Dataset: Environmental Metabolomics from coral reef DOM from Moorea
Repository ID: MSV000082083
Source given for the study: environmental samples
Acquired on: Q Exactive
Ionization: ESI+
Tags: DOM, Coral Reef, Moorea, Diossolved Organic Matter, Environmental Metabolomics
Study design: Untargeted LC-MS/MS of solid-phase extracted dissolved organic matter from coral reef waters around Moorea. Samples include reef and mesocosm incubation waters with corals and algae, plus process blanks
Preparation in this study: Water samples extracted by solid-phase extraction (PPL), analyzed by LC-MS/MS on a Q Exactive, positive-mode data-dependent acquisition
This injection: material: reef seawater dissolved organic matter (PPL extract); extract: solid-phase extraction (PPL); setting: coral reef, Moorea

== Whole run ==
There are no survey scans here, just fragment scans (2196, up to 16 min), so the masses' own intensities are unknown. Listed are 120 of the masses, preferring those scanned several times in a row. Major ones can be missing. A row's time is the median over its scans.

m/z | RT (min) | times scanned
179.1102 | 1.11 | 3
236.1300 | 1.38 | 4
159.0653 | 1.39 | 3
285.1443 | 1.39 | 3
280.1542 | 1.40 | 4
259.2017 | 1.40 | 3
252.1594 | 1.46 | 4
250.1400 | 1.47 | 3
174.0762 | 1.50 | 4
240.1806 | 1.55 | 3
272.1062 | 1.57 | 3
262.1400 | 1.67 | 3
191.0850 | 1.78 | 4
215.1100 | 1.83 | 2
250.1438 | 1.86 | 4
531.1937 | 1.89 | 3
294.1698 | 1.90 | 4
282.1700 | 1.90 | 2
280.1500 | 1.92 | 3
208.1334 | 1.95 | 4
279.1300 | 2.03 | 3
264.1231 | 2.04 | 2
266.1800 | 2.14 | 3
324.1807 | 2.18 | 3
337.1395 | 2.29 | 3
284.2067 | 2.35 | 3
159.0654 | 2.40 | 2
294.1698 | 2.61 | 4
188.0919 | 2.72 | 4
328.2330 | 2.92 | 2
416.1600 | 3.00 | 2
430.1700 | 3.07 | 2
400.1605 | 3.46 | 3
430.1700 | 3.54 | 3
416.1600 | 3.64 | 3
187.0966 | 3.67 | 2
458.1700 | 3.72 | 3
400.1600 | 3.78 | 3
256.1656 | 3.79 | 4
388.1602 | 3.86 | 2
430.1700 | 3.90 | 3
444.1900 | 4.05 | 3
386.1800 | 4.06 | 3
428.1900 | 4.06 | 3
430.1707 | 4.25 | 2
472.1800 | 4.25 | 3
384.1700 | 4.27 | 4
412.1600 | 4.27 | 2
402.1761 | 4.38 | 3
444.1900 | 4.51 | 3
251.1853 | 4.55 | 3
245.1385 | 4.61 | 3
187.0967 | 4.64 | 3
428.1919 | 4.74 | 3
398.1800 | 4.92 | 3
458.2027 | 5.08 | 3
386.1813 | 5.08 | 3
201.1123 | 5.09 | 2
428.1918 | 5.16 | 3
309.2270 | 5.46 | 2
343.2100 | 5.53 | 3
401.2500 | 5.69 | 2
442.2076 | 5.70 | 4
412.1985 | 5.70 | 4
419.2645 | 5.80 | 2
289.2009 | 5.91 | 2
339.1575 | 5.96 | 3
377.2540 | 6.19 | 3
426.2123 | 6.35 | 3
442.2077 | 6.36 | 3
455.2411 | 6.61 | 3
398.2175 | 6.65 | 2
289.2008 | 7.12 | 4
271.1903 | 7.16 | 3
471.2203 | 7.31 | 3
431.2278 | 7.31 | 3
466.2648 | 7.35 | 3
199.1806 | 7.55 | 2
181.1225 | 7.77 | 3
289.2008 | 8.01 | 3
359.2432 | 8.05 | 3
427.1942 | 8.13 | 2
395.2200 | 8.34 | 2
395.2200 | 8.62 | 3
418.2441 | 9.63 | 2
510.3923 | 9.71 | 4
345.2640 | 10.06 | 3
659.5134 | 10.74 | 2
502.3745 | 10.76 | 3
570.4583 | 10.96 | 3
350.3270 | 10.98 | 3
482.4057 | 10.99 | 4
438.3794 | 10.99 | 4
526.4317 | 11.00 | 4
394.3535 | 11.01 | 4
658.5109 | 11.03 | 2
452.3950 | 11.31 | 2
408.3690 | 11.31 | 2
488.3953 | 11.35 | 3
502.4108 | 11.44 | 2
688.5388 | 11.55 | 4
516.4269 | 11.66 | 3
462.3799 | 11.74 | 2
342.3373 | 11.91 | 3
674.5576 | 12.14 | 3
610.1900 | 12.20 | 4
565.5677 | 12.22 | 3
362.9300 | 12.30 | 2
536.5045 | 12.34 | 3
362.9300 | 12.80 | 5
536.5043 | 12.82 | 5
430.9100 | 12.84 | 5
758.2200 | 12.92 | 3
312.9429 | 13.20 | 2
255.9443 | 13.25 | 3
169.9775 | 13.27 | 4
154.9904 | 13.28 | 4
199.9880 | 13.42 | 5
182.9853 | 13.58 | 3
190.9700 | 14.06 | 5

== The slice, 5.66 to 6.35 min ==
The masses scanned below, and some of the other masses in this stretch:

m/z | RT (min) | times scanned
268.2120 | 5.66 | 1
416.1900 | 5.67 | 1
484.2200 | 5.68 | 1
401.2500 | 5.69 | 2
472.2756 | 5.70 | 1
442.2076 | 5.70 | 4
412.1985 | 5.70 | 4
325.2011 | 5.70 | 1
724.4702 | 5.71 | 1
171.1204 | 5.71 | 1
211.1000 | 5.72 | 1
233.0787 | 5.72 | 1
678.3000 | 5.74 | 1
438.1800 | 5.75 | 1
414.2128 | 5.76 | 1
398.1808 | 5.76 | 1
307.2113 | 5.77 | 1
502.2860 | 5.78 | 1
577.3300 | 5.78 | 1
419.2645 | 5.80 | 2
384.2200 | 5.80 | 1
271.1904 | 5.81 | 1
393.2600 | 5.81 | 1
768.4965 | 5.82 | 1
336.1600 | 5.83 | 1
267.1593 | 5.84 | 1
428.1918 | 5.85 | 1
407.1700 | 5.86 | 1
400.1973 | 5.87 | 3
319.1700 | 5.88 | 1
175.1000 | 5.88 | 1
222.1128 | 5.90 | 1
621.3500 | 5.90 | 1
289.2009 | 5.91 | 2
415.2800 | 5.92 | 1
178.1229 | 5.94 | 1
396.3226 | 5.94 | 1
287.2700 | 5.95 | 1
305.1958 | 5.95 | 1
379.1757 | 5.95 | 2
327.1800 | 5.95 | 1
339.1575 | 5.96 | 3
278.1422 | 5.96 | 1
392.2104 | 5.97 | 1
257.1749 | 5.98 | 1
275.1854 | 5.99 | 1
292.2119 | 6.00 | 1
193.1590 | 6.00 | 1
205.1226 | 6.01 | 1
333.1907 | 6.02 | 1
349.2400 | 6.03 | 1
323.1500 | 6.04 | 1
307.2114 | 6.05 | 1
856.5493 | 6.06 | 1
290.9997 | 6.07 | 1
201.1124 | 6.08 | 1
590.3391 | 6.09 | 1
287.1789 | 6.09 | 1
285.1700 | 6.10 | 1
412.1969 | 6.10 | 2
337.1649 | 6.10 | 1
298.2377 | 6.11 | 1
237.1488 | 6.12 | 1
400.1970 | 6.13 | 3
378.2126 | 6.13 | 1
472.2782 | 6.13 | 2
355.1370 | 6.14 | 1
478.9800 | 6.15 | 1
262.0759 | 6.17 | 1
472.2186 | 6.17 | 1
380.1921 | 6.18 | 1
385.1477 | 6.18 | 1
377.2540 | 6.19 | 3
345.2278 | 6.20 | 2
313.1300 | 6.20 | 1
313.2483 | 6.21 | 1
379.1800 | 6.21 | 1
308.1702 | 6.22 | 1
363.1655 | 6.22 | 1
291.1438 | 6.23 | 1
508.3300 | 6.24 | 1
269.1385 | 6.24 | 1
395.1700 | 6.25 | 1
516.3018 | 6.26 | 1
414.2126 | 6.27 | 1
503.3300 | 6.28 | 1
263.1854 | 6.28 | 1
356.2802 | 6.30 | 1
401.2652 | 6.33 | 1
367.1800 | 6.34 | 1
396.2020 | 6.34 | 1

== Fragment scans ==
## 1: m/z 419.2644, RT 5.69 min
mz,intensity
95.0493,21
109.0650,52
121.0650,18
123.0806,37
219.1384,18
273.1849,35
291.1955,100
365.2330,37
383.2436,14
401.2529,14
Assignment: Likely formula C21H38O8 ([M+H]+, ion C21H39O8+).
Peak formulas, by exact mass: 401.2529 C21H37O7+ (loss of H2O); 383.2436 C21H35O6+ (loss of 2 H2O); 365.2330 C21H33O5+ (loss of 3 H2O); 291.1955 C18H27O3+; 273.1849 C18H25O2+; 219.1384 C14H19O2+; 123.0806 C8H11O+; 121.0650 C8H9O+; 109.0650 C7H9O+; 95.0493 C6H7O+

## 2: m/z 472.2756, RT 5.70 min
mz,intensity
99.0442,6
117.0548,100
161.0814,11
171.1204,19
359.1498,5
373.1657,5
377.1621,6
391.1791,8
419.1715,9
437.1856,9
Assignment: Best ion formula, uncertain: C20H42NO11+.
Peak formulas, by exact mass: 161.0814 C7H13O4+; 117.0548 C5H9O3+; 99.0442 C5H7O2+
Chance of each structure for C20H38O11 [M+NH4]+: 19% Methyl cellulose, COCC1OC(OC2C(COC)OC(OC)C(OC)C2OC)C(OC)C(OC)C1OC; 12% CCOC1OC(OC)C(OC)C(OC)C1OC1OC(COC)C(OC)C(OC)C1OC; 6% COCC(OC)C(OC1OC(COC)C(OC)C(OC)C1OC)C(OC)C(C=O)OC; 4% COCC1OC(OC2(COC)OC(COC)C(OC)C2OC)C(OC)C(OC)C1OC; 4% COC1OC(COC2OC(CCO)C(OC)C(OC)C2OC)C(OC)C(OC)C1OC; 55% none of these

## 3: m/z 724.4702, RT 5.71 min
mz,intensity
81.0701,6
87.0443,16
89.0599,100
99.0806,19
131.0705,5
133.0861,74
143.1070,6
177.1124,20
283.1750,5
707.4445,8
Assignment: Likely formula C32H66O16 ([M+NH4]+, ion C32H70NO16+). Likely class: Organooxygen compounds.
Peak formulas, by exact mass: 707.4445 C32H67O16+ (loss of NH3); 283.1750 C12H27O7+; 177.1124 C8H17O4+; 143.1070 C8H15O2+; 133.0861 C6H13O3+; 131.0705 C6H11O3+; 99.0806 C6H11O+; 89.0599 C4H9O2+; 87.0443 C4H7O2+; 81.0701 C6H9+

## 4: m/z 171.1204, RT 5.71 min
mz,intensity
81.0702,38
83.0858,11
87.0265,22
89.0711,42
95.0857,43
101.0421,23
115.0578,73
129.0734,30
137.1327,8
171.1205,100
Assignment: Likely formula C10H18S ([M+H]+, ion C10H19S+).
Peak formulas, by exact mass: 171.1205 precursor; 137.1327 C10H17+ (loss of H2S); 129.0734 C7H13S+ (loss of C3H6); 115.0578 C6H11S+ (loss of C4H8); 101.0421 C5H9S+ (loss of C5H10); 95.0857 C7H11+ (loss of C3H8S); 87.0265 C4H7S+ (loss of C6H12); 83.0858 C6H11+ (loss of C4H8S); 81.0702 C6H9+ (loss of C4H10S)

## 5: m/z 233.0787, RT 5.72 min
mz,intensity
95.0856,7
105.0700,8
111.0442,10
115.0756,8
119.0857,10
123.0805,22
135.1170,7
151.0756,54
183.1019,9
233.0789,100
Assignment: Best ion formula, uncertain: C11H14NaO4+.
Peak formulas, by exact mass: 233.0789 precursor; 151.0756 C9H11O2+ (loss of C2H3NaO2); 123.0805 C8H11O+ (loss of C3H3NaO3); 119.0857 C9H11+ (loss of C2H3NaO4); 115.0756 C6H11O2+ (loss of C5H3NaO2); 111.0442 C6H7O2+ (loss of C5H7NaO2); 105.0700 C8H9+ (loss of C3H5NaO4); 95.0856 C7H11+ (loss of C4H3NaO4)

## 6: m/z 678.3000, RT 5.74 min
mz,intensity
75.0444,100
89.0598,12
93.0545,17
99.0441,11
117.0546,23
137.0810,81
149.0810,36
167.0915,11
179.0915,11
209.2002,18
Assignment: Fragments with one fitting formula: 167.0915 C6H15O5+, 149.0810 C6H13O4+, 137.0810 C5H13O4+, 117.0546 C5H9O3+, 99.0441 C5H7O2+, 93.0545 C3H9O3+, 89.0598 C4H9O2+, 75.0444 C3H7O2+. Tentative formulas, best first: C34H45N3NaO10+ 0.12. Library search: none.

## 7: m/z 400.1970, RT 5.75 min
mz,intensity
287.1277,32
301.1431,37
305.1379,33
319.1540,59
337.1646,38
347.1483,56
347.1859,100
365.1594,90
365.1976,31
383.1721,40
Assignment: Likely formula C19H26O8 ([M+NH4]+, ion C19H30NO8+).
Peak formulas, by exact mass: 365.1594 C19H25O7+ (loss of H2O + NH3); 347.1483 C19H23O6+ (loss of 2 H2O + NH3); 337.1646 C18H25O6+ (loss of CH5NO2); 319.1540 C18H23O5+; 305.1379 C17H21O5+; 301.1431 C18H21O4+; 287.1277 C17H19O4+

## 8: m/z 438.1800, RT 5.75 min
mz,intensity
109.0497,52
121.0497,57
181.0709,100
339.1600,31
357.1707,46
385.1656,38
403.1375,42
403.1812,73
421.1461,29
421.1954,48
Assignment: Fragments with one fitting formula: 121.0497 C4H9O4+, 109.0497 C3H9O4+. Formula: undetermined. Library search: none.

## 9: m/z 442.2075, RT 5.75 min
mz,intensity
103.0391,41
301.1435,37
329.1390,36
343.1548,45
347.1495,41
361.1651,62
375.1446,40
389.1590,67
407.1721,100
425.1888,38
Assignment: Likely formula C21H28O9 ([M+NH4]+, ion C21H32NO9+).
Peak formulas, by exact mass: 389.1590 C21H25O7+ (loss of 2 H2O + NH3); 375.1446 C20H23O7+; 361.1651 C20H25O6+; 347.1495 C19H23O6+; 343.1548 C20H23O5+; 329.1390 C19H21O5+; 301.1435 C18H21O4+; 103.0391 C4H7O3+

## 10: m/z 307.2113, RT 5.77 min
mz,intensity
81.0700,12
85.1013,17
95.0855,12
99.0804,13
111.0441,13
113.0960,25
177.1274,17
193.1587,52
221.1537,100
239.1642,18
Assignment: The ion is C15H31O6+. This scan alone may not settle the call.
Peak formulas, by exact mass: 239.1642 C14H23O3+; 221.1537 C14H21O2+; 193.1587 C13H21O+; 177.1274 C12H17O+; 113.0960 C7H13O+ (loss of C8H18O5); 111.0441 C6H7O2+; 99.0804 C6H11O+; 95.0855 C7H11+; 85.1013 C6H13+; 81.0700 C6H9+

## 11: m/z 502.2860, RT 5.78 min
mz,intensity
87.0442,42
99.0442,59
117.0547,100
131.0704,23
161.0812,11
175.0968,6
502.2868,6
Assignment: Likely formula C21H40O12 ([M+NH4]+, ion C21H44NO12+).
Peak formulas, by exact mass: 502.2868 precursor; 175.0968 C8H15O4+; 161.0812 C7H13O4+; 131.0704 C6H11O3+; 117.0547 C5H9O3+; 99.0442 C5H7O2+; 87.0442 C4H7O2+
Chance of each structure for C21H40O12 [M+NH4]+: 28% COC(=O)CCOCCOCCOCCOCCOCCOCCOCCOCCC(=O)O; 14% COC(=O)CCOCCOCCOCCOCCOCCOCCOCCOCC(=O)OC; 6% CC(=O)OCCOCCOCCOCCOCCOCCOCCOCCOCCC(=O)O; 52% none of these

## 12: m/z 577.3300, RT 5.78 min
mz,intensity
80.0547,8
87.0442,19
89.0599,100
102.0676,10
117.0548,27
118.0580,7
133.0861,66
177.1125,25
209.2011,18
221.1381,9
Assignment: Fragments with one fitting formula: 133.0861 C6H13O3+, 117.0548 C5H9O3+, 89.0599 C4H9O2+, 87.0442 C4H7O2+. Commonly read as 133.0861 (polyethylene glycol unit), 89.0599 (polyethylene glycol unit), though other structures fit. Formula: undetermined. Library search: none.

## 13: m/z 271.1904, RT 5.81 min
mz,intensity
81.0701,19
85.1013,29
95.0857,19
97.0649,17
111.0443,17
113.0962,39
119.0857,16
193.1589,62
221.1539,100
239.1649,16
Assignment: Likely formula C15H26O4 ([M+H]+, ion C15H27O4+).
Peak formulas, by exact mass: 239.1649 C14H23O3+ (loss of CH4O); 221.1539 C14H21O2+; 193.1589 C13H21O+ (loss of C2H6O3); 119.0857 C9H11+; 113.0962 C7H13O+ (loss of C8H14O3); 111.0443 C6H7O2+ (loss of C9H20O2); 97.0649 C6H9O+ (loss of C9H18O3); 95.0857 C7H11+ (loss of C8H16O4); 85.1013 C6H13+ (loss of C9H14O4); 81.0701 C6H9+ (loss of C9H18O4)

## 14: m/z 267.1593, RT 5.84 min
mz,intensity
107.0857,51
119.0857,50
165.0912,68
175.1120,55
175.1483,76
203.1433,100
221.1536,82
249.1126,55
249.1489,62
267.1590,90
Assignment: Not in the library, but it fragments like Damsin (C=C1C(=O)OC2C1CCC(C)C1CCC(=O)C12C) offset by +18.0106 = +H2O. 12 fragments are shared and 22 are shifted. Ion formula C15H23O4+. The scaffold is a hypothesis.
Peak formulas, by exact mass: 267.1590 precursor; 249.1489 C15H21O3+ (loss of H2O); 221.1536 C14H21O2+ (loss of CH2O2); 203.1433 C14H19O+ (loss of CH2O2 + H2O); 175.1483 C13H19+ (loss of C2H4O4); 175.1120 C12H15O+ (loss of C3H8O3); 165.0912 C10H13O2+ (loss of C5H10O2); 119.0857 C9H11+ (loss of C6H12O4); 107.0857 C8H11+ (loss of C7H12O4)

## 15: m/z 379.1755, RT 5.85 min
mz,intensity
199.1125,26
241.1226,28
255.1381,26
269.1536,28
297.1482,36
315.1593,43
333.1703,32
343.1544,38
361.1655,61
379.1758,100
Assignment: The ion is C20H27O7+.
Peak formulas, by exact mass: 379.1758 precursor; 361.1655 C20H25O6+ (loss of H2O); 343.1544 C20H23O5+ (loss of 2 H2O); 333.1703 C19H25O5+ (loss of CH2O2); 315.1593 C19H23O4+ (loss of CH2O2 + H2O); 297.1482 C19H21O3+; 269.1536 C18H21O2+ (loss of C2H6O5); 255.1381 C17H19O2+ (loss of C3H8O5); 241.1226 C16H17O2+ (loss of C4H10O5); 199.1125 C14H15O+ (loss of C6H12O6)

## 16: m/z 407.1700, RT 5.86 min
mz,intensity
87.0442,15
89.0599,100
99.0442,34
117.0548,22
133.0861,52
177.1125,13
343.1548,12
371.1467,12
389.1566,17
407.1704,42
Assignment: The ion is C21H27O8+.
Peak formulas, by exact mass: 407.1704 precursor; 343.1548 C20H23O5+ (loss of CH2O2 + H2O); 177.1125 C8H17O4+; 133.0861 C6H13O3+; 117.0548 C5H9O3+; 99.0442 C5H7O2+; 89.0599 C4H9O2+; 87.0442 C4H7O2+

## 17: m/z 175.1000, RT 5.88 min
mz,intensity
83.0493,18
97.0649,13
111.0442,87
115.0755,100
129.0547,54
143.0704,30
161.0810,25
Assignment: Formula: undetermined. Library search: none.

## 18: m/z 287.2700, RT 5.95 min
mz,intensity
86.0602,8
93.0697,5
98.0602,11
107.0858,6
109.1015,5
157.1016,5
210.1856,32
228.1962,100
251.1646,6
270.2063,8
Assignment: The ion is C16H35N2O2+.
Peak formulas, by exact mass: 228.1962 C13H26NO2+ (loss of C3H9N); 210.1856 C13H24NO+; 109.1015 C8H13+; 107.0858 C8H11+; 98.0602 C5H8NO+; 93.0697 C7H9+; 86.0602 C4H8NO+

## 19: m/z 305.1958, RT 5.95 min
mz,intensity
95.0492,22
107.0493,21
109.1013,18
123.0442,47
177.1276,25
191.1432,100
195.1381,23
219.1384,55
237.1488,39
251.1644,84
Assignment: Likely formula C15H28O6 ([M+H]+, ion C15H29O6+).
Peak formulas, by exact mass: 251.1644 C15H23O3+ (loss of 3 H2O); 237.1488 C14H21O3+; 219.1384 C14H19O2+; 195.1381 C12H19O2+; 191.1432 C13H19O+; 177.1276 C12H17O+; 123.0442 C7H7O2+; 109.1013 C8H13+ (loss of C7H16O6); 107.0493 C7H7O+; 95.0492 C6H7O+

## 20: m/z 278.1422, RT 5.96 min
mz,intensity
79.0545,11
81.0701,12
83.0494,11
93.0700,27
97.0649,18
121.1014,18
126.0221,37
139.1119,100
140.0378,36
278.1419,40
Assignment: Likely formula C12H23NO4S ([M+H]+, ion C12H24NO4S+).
Peak formulas, by exact mass: 278.1419 precursor; 140.0378 C3H10NO3S+ (loss of C9H14O); 139.1119 C9H15O+ (loss of C3H9NO3S); 126.0221 C2H8NO3S+ (loss of C10H16O); 121.1014 C9H13+; 97.0649 C6H9O+ (loss of C6H15NO3S); 93.0700 C7H9+; 83.0494 C5H7O+ (loss of C7H17NO3S); 81.0701 C6H9+ (loss of C6H15NO4S); 79.0545 C6H7+

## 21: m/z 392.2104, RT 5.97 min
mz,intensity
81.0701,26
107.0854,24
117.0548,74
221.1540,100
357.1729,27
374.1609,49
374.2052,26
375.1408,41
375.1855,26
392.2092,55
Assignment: Best ion formula, uncertain: C18H34NO6S+.
Peak formulas, by exact mass: 392.2092 precursor; 357.1729 C18H29O5S+ (loss of H2O + NH3); 221.1540 C14H21O2+; 117.0548 C5H9O3+; 107.0854 C8H11+; 81.0701 C6H9+

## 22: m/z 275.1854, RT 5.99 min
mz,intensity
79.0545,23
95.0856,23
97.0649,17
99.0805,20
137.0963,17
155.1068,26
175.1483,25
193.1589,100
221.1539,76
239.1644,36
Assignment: Likely formula C14H26O5 ([M+H]+, ion C14H27O5+).
Peak formulas, by exact mass: 239.1644 C14H23O3+ (loss of 2 H2O); 221.1539 C14H21O2+ (loss of 3 H2O); 193.1589 C13H21O+; 175.1483 C13H19+; 155.1068 C9H15O2+ (loss of C5H12O3); 137.0963 C9H13O+; 99.0805 C6H11O+ (loss of C8H16O4); 97.0649 C6H9O+ (loss of C8H18O4); 95.0856 C7H11+ (loss of C7H16O5); 79.0545 C6H7+

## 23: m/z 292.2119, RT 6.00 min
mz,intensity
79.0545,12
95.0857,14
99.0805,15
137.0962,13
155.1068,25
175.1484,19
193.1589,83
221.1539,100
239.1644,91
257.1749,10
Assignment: Elutes with scan 22, and the two masses fit one molecule, C14H26O5, as [M+H]+ there and [M+NH4]+ here. So this ion is probably C14H30NO5+.
Peak formulas, by exact mass: 257.1749 C14H25O4+ (loss of H2O + NH3); 239.1644 C14H23O3+ (loss of 2 H2O + NH3); 221.1539 C14H21O2+; 193.1589 C13H21O+; 175.1484 C13H19+; 155.1068 C9H15O2+; 137.0962 C9H13O+; 99.0805 C6H11O+ (loss of C8H19NO4); 95.0857 C7H11+; 79.0545 C6H7+

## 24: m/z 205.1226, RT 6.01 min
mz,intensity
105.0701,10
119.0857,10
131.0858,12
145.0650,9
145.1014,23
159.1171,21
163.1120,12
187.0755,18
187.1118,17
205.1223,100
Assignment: The ion is C13H17O2+.
Peak formulas, by exact mass: 205.1223 precursor; 187.1118 C13H15O+ (loss of H2O); 163.1120 C11H15O+ (loss of C2H2O); 159.1171 C12H15+ (loss of CH2O2); 145.1014 C11H13+ (loss of C2H4O2); 145.0650 C10H9O+ (loss of C3H8O); 131.0858 C10H11+ (loss of C3H6O2); 119.0857 C9H11+ (loss of C4H6O2); 105.0701 C8H9+ (loss of C5H8O2)

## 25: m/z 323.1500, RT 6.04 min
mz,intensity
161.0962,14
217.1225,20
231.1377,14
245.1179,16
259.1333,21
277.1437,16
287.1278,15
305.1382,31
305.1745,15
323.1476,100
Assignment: Likely formula C17H22O6 ([M+H]+, ion C17H23O6+).
Peak formulas, by exact mass: 323.1476 precursor; 305.1382 C17H21O5+ (loss of H2O); 287.1278 C17H19O4+ (loss of 2 H2O); 277.1437 C16H21O4+ (loss of CH2O2); 259.1333 C16H19O3+ (loss of CH2O2 + H2O); 245.1179 C15H17O3+ (loss of C2H6O3); 231.1377 C15H19O2+ (loss of C2H4O4); 217.1225 C14H17O2+ (loss of C3H6O4); 161.0962 C11H13O+ (loss of C6H10O5)

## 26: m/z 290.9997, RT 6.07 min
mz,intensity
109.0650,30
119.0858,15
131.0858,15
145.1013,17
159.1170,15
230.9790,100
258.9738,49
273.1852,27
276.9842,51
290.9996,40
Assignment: Precursor loses CH4O to 258.9738, C2H4O2 to 230.9790. Formula: undetermined. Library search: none.

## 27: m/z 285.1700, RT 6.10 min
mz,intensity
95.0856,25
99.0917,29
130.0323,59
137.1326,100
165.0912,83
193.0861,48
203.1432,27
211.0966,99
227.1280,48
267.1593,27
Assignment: Likely formula C15H24O5 ([M+H]+, ion C15H25O5+).
Peak formulas, by exact mass: 267.1593 C15H23O4+ (loss of H2O); 227.1280 C12H19O4+ (loss of C3H6O); 211.0966 C11H15O4+ (loss of C4H10O); 203.1432 C14H19O+; 165.0912 C10H13O2+ (loss of C5H12O3); 137.1326 C10H17+ (loss of C5H8O5); 95.0856 C7H11+ (loss of C8H14O5)

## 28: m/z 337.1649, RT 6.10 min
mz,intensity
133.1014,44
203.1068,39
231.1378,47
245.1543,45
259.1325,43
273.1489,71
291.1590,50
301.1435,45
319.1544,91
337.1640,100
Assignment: The ion is C18H25O6+.
Peak formulas, by exact mass: 337.1640 precursor; 319.1544 C18H23O5+ (loss of H2O); 301.1435 C18H21O4+ (loss of 2 H2O); 291.1590 C17H23O4+ (loss of CH2O2); 273.1489 C17H21O3+ (loss of CH2O2 + H2O); 259.1325 C16H19O3+ (loss of C2H6O3); 245.1543 C16H21O2+ (loss of C2H4O4); 231.1378 C15H19O2+ (loss of C3H6O4); 203.1068 C13H15O2+ (loss of C5H10O4); 133.1014 C10H13+

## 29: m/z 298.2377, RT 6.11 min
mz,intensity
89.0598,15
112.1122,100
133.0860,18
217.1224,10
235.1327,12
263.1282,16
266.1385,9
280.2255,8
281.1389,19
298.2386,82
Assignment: Best ion formula, uncertain: C17H32NO3+.
Peak formulas, by exact mass: 298.2386 precursor; 112.1122 C7H14N+ (loss of C10H18O3)

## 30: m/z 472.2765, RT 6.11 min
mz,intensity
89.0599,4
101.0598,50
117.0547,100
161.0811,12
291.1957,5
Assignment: Best ion formula, uncertain: C20H42NO11+. This scan alone may not settle the call.
Peak formulas, by exact mass: 291.1957 C18H27O3+; 161.0811 C7H13O4+; 117.0547 C5H9O3+; 101.0598 C5H9O2+; 89.0599 C4H9O2+

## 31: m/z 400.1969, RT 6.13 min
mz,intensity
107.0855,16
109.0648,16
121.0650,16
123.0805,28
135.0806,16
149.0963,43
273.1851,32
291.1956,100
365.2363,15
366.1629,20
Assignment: Best ion formula, uncertain: C19H30NO8+.
Peak formulas, by exact mass: 291.1956 C18H27O3+ (loss of CH3NO5); 273.1851 C18H25O2+ (loss of CH5NO6); 149.0963 C10H13O+; 135.0806 C9H11O+; 123.0805 C8H11O+; 121.0650 C8H9O+; 109.0648 C7H9O+; 107.0855 C8H11+

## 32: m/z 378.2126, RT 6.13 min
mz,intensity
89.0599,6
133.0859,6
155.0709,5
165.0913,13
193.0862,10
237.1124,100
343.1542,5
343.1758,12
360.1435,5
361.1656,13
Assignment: Likely formula C17H28O8 ([M+NH4]+, ion C17H32NO8+). Some main peaks are unassigned, so the spectrum may be mixed.

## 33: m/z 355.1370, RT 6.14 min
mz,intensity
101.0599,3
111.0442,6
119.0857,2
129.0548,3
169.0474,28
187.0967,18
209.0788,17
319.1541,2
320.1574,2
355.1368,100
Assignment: Tentatively 6-[2-(5-carboxypentanoyloxy)propoxy]-6-oxohexanoic acid, CC(COC(=O)CCCCC(=O)O)OC(=O)CCCCC(=O)O or a related isomer (C15H24O8, [M+Na]+).
Peak formulas, by exact mass: 355.1368 precursor; 209.0788 C9H14NaO4+ (loss of C6H10O4); 187.0967 C9H15O4+ (loss of C6H9NaO4); 169.0474 C6H10NaO4+ (loss of C9H14O4); 129.0548 C6H9O3+; 119.0857 C9H11+; 111.0442 C6H7O2+; 101.0599 C5H9O2+
Chance of each structure for C15H24O8 [M+Na]+: 33% 6-[2-(5-carboxypentanoyloxy)propoxy]-6-oxohexanoic acid, CC(COC(=O)CCCCC(=O)O)OC(=O)CCCCC(=O)O; 5% 6-[3-(5-carboxypentanoyloxy)propoxy]-6-oxohexanoic acid, O=C(O)CCCCC(=O)OCCCOC(=O)CCCCC(=O)O; 62% none of these

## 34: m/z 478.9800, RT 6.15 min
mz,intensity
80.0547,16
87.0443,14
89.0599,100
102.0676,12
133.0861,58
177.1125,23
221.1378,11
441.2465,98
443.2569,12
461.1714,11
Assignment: Fragments with one fitting formula: 133.0861 C6H13O3+, 89.0599 C4H9O2+, 87.0443 C4H7O2+. Commonly read as 133.0861 (polyethylene glycol unit), 89.0599 (polyethylene glycol unit), though other structures fit. Formula: undetermined. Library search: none.

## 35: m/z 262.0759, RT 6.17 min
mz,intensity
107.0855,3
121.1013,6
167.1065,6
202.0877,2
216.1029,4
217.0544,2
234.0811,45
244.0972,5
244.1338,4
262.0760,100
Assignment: Likely metal adduct ion.

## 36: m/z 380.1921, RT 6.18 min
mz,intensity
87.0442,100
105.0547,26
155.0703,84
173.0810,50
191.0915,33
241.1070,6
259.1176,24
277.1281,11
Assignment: Likely CC(O)CC(=O)OC(C)CC(=O)OC(C)CC(=O)OC(C)CC(=O)O (C16H26O9, [M+NH4]+).
Peak formulas, by exact mass: 277.1281 C12H21O7+ (loss of C4H9NO2); 259.1176 C12H19O6+ (loss of C4H11NO3); 191.0915 C8H15O5+ (loss of C8H15NO4); 173.0810 C8H13O4+; 155.0703 C8H11O3+; 105.0547 C4H9O3+; 87.0442 C4H7O2+
Chance of each structure for C16H26O9 [M+NH4]+: 71% CC(O)CC(=O)OC(C)CC(=O)OC(C)CC(=O)OC(C)CC(=O)O; 29% none of these

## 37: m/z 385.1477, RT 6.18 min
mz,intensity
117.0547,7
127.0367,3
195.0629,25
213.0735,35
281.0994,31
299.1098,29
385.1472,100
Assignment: Comes out with scan 36, and together they fit one molecule, C16H26O9, as [M+NH4]+ there and [M+Na]+ here. Likely CC(O)CC(=O)OC(C)CC(=O)OC(C)CC(=O)OC(C)CC(=O)O (C16H26O9, [M+Na]+).
Peak formulas, by exact mass: 385.1472 precursor; 299.1098 C12H20NaO7+ (loss of C4H6O2); 281.0994 C12H18NaO6+ (loss of C4H8O3); 213.0735 C8H14NaO5+ (loss of C8H12O4); 195.0629 C8H12NaO4+ (loss of C8H14O5); 127.0367 C4H8NaO3+; 117.0547 C5H9O3+
Chance of each structure for C16H26O9 [M+Na]+: 78% CC(O)CC(=O)OC(C)CC(=O)OC(C)CC(=O)OC(C)CC(=O)O; 22% none of these

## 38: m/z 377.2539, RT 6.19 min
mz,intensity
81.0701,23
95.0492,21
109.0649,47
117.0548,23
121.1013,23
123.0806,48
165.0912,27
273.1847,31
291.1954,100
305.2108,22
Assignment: Likely formula C19H36O7 ([M+H]+, ion C19H37O7+).
Peak formulas, by exact mass: 305.2108 C19H29O3+; 291.1954 C18H27O3+; 273.1847 C18H25O2+; 165.0912 C10H13O2+; 123.0806 C8H11O+; 121.1013 C9H13+; 117.0548 C5H9O3+; 109.0649 C7H9O+; 95.0492 C6H7O+; 81.0701 C6H9+

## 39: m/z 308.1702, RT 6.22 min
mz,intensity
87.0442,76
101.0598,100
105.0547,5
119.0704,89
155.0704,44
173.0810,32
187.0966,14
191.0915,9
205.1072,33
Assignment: Tentatively COC(=O)CC(C)OC(=O)CC(C)OC(=O)CC(C)O (C13H22O7, [M+NH4]+).
Peak formulas, by exact mass: 205.1072 C9H17O5+ (loss of C4H9NO2); 191.0915 C8H15O5+ (loss of C5H11NO2); 187.0966 C9H15O4+ (loss of C4H11NO3); 173.0810 C8H13O4+ (loss of C5H13NO3); 155.0704 C8H11O3+; 119.0704 C5H11O3+ (loss of C8H15NO4); 105.0547 C4H9O3+; 101.0598 C5H9O2+; 87.0442 C4H7O2+
Chance of each structure for C13H22O7 [M+NH4]+: 51% COC(=O)CC(C)OC(=O)CC(C)OC(=O)CC(C)O; 49% none of these

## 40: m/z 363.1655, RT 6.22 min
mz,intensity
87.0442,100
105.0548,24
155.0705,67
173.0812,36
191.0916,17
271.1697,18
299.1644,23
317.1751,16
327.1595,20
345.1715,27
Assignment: Elutes with scan 36, and the two masses fit one molecule, C16H26O9, as [M+NH4]+ there and [M+H]+ here. The ion is then C16H27O9+.
Peak formulas, by exact mass: 191.0916 C8H15O5+ (loss of C8H12O4); 173.0812 C8H13O4+ (loss of C8H14O5); 155.0705 C8H11O3+; 105.0548 C4H9O3+; 87.0442 C4H7O2+
Chance of each structure for C16H26O9 [M+H]+: 50% CC(O)CC(=O)OC(C)CC(=O)OC(C)CC(=O)OC(C)CC(=O)O; 50% none of these

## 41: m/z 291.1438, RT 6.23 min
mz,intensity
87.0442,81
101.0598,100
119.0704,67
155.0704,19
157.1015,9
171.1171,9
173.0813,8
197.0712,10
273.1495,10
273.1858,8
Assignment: Elutes with scan 39, and together they fit one molecule, C13H22O7, as [M+NH4]+ there and [M+H]+ here. That would make the ion C13H23O7+.
Peak formulas, by exact mass: 173.0813 C8H13O4+ (loss of C5H10O3); 157.1015 C12H13+; 155.0704 C8H11O3+ (loss of C5H12O4); 119.0704 C5H11O3+ (loss of C8H12O4); 101.0598 C5H9O2+ (loss of C8H14O5); 87.0442 C4H7O2+

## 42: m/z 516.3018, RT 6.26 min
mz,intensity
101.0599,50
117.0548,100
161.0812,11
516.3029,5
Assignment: Likely formula C22H42O12 ([M+NH4]+, ion C22H46NO12+).
Peak formulas, by exact mass: 516.3029 precursor; 161.0812 C7H13O4+; 117.0548 C5H9O3+; 101.0599 C5H9O2+
Chance of each structure for C22H42O12 [M+NH4]+: 6% CCOC(=O)CCOCCOCCOCCOCCOCCOCCOCCOCC(=O)OC; 5% COC(=O)COCCOCCOCCOCCOCCOCCOCCOCCOCC(C)=O (in silico); 3% COC(=O)CCCOCCOCCOCCOCCOCCOCCOCCOCC(=O)OC (in silico); 86% none of these

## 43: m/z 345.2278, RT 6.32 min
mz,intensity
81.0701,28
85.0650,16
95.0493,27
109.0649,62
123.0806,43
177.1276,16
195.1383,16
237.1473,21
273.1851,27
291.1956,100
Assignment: Likely formula C18H32O6 ([M+H]+, ion C18H33O6+).
Peak formulas, by exact mass: 291.1956 C18H27O3+ (loss of 3 H2O); 273.1851 C18H25O2+; 195.1383 C12H19O2+ (loss of C6H14O4); 177.1276 C12H17O+; 123.0806 C8H11O+; 109.0649 C7H9O+; 95.0493 C6H7O+; 85.0650 C5H9O+; 81.0701 C6H9+
Chance of each structure for C18H32O6 [M+H]+: 8% delta14-9-PhytoF, CCC(O)C=CC(O)C1CC(O)C(CCCCCCCC(=O)O)O1; 5% FA 18:2+4O, CCC(O)C1CC(O)C(C=CC(O)CCCCCCCC(=O)O)O1; 4% delta14-10-PhytoF, CCC(O)C=CC1OC(C(O)CCCCCCCC(=O)O)CC1O; 83% none of these

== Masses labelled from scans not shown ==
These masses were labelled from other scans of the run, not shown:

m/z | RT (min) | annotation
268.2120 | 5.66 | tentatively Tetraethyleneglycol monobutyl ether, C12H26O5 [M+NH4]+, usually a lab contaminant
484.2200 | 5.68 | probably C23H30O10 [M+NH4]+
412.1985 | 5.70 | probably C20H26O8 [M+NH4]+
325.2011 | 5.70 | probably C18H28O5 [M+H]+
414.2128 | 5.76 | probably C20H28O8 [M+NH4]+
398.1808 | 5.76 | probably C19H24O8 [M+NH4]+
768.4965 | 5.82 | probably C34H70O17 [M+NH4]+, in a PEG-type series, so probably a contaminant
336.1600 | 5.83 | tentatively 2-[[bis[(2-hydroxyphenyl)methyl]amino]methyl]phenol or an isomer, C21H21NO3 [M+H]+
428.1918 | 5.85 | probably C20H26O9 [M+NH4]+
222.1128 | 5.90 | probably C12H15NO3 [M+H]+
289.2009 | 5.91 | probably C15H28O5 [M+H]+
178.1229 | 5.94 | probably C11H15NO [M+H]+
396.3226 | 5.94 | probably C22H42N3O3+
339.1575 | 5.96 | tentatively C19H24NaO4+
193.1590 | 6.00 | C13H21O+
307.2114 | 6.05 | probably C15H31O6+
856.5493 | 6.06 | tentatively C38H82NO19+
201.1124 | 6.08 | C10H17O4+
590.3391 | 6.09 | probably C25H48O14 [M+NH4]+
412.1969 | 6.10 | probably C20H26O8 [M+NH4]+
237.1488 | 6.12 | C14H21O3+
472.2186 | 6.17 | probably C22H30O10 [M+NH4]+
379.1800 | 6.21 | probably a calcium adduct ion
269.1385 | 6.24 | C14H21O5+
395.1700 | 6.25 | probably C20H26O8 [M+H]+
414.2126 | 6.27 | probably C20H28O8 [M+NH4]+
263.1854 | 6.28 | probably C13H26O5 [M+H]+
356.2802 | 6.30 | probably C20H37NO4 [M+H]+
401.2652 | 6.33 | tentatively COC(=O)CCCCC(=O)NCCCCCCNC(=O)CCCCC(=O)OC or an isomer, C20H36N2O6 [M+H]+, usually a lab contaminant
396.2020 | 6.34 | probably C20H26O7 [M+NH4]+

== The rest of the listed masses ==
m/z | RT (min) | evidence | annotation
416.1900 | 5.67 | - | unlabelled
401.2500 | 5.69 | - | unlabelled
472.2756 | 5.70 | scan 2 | tentatively C20H42NO11+
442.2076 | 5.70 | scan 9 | probably C21H28O9 [M+NH4]+
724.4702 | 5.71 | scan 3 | probably C32H66O16 [M+NH4]+, in a PEG-type series, so probably a contaminant
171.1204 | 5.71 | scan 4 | probably C10H18S [M+H]+
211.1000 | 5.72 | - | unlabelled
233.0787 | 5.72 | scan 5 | tentatively C11H14NaO4+
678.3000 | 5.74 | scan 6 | unlabelled
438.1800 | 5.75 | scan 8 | unlabelled
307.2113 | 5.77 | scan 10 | probably C15H31O6+
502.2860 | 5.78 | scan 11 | probably C21H40O12 [M+NH4]+
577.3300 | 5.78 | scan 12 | unlabelled
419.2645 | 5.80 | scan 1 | probably C21H38O8 [M+H]+
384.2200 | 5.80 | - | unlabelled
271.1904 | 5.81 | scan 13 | probably C15H26O4 [M+H]+
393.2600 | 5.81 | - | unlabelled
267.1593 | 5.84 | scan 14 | C15H23O4+
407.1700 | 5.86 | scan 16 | C21H27O8+
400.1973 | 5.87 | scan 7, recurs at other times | probably C19H26O8 [M+NH4]+ (perhaps background, or a peak's tail)
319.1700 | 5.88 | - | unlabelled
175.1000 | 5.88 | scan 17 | unlabelled
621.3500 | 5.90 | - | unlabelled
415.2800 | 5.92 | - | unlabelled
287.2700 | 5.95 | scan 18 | C16H35N2O2+
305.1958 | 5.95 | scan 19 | probably C15H28O6 [M+H]+
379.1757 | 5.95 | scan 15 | C20H27O7+
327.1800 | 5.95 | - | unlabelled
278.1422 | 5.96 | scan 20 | probably C12H23NO4S [M+H]+
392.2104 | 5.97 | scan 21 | tentatively C18H34NO6S+
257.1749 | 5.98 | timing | probably [M+H-H2O]+ of the molecule that gives 275.1854 (C14H26O5)
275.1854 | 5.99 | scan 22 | probably C14H26O5 [M+H]+
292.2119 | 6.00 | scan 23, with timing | probably [M+NH4]+ of the molecule that gives 275.1854 (C14H26O5)
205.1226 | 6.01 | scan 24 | C13H17O2+
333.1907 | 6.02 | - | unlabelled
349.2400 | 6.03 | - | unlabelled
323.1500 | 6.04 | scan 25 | probably C17H22O6 [M+H]+
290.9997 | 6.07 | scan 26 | unlabelled
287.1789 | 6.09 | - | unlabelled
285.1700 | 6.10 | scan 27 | probably C15H24O5 [M+H]+
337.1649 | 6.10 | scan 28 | C18H25O6+
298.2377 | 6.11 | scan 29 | tentatively C17H32NO3+
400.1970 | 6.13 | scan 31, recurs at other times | tentatively C19H30NO8+ (perhaps background, or a peak's tail)
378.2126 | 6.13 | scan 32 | probably C17H28O8 [M+NH4]+ (the spectrum may be mixed)
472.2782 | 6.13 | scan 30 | tentatively C20H42NO11+
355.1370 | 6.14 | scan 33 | tentatively 6-[2-(5-carboxypentanoyloxy)propoxy]-6-oxohexanoic acid or an isomer, C15H24O8 [M+Na]+, usually a lab contaminant
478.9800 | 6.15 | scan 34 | unlabelled
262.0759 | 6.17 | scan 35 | probably a metal adduct ion
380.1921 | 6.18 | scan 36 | likely CC(O)CC(=O)OC(C)CC(=O)OC(C)CC(=O)OC(C)CC(=O)O, C16H26O9 [M+NH4]+
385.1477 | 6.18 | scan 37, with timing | probably [M+Na]+ of the molecule that gives 380.1921 (C16H26O9)
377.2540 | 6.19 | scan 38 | probably C19H36O7 [M+H]+
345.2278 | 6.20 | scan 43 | probably C18H32O6 [M+H]+
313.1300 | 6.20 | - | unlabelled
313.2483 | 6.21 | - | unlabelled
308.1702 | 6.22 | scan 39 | tentatively COC(=O)CC(C)OC(=O)CC(C)OC(=O)CC(C)O, C13H22O7 [M+NH4]+
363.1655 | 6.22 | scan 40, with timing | probably [M+H]+ of the molecule that gives 380.1921 (C16H26O9)
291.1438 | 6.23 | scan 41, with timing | probably [M+H]+ of the molecule that gives 308.1702 (tentatively COC(=O)CC(C)OC(=O)CC(C)OC(=O)CC(C)O)
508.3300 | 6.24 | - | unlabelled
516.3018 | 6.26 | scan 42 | probably C22H42O12 [M+NH4]+
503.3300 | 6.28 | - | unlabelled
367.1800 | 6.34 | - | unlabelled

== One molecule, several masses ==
- At 5.99 min, 3 masses probably come from one molecule, C14H26O5: 275.1854 [M+H]+, 292.2119 [M+NH4]+ and 257.1749 [M+H-H2O]+.
- At 6.18 min, 3 masses probably come from one molecule, likely CC(O)CC(=O)OC(C)CC(=O)OC(C)CC(=O)OC(C)CC(=O)O (C16H26O9): 380.1921 [M+NH4]+, 363.1655 [M+H]+ and 385.1477 [M+Na]+.
- At 6.22 min, 2 masses probably come from one molecule, tentatively COC(=O)CC(C)OC(=O)CC(C)OC(=O)CC(C)O (C13H22O7): 308.1702 [M+NH4]+ and 291.1438 [M+H]+.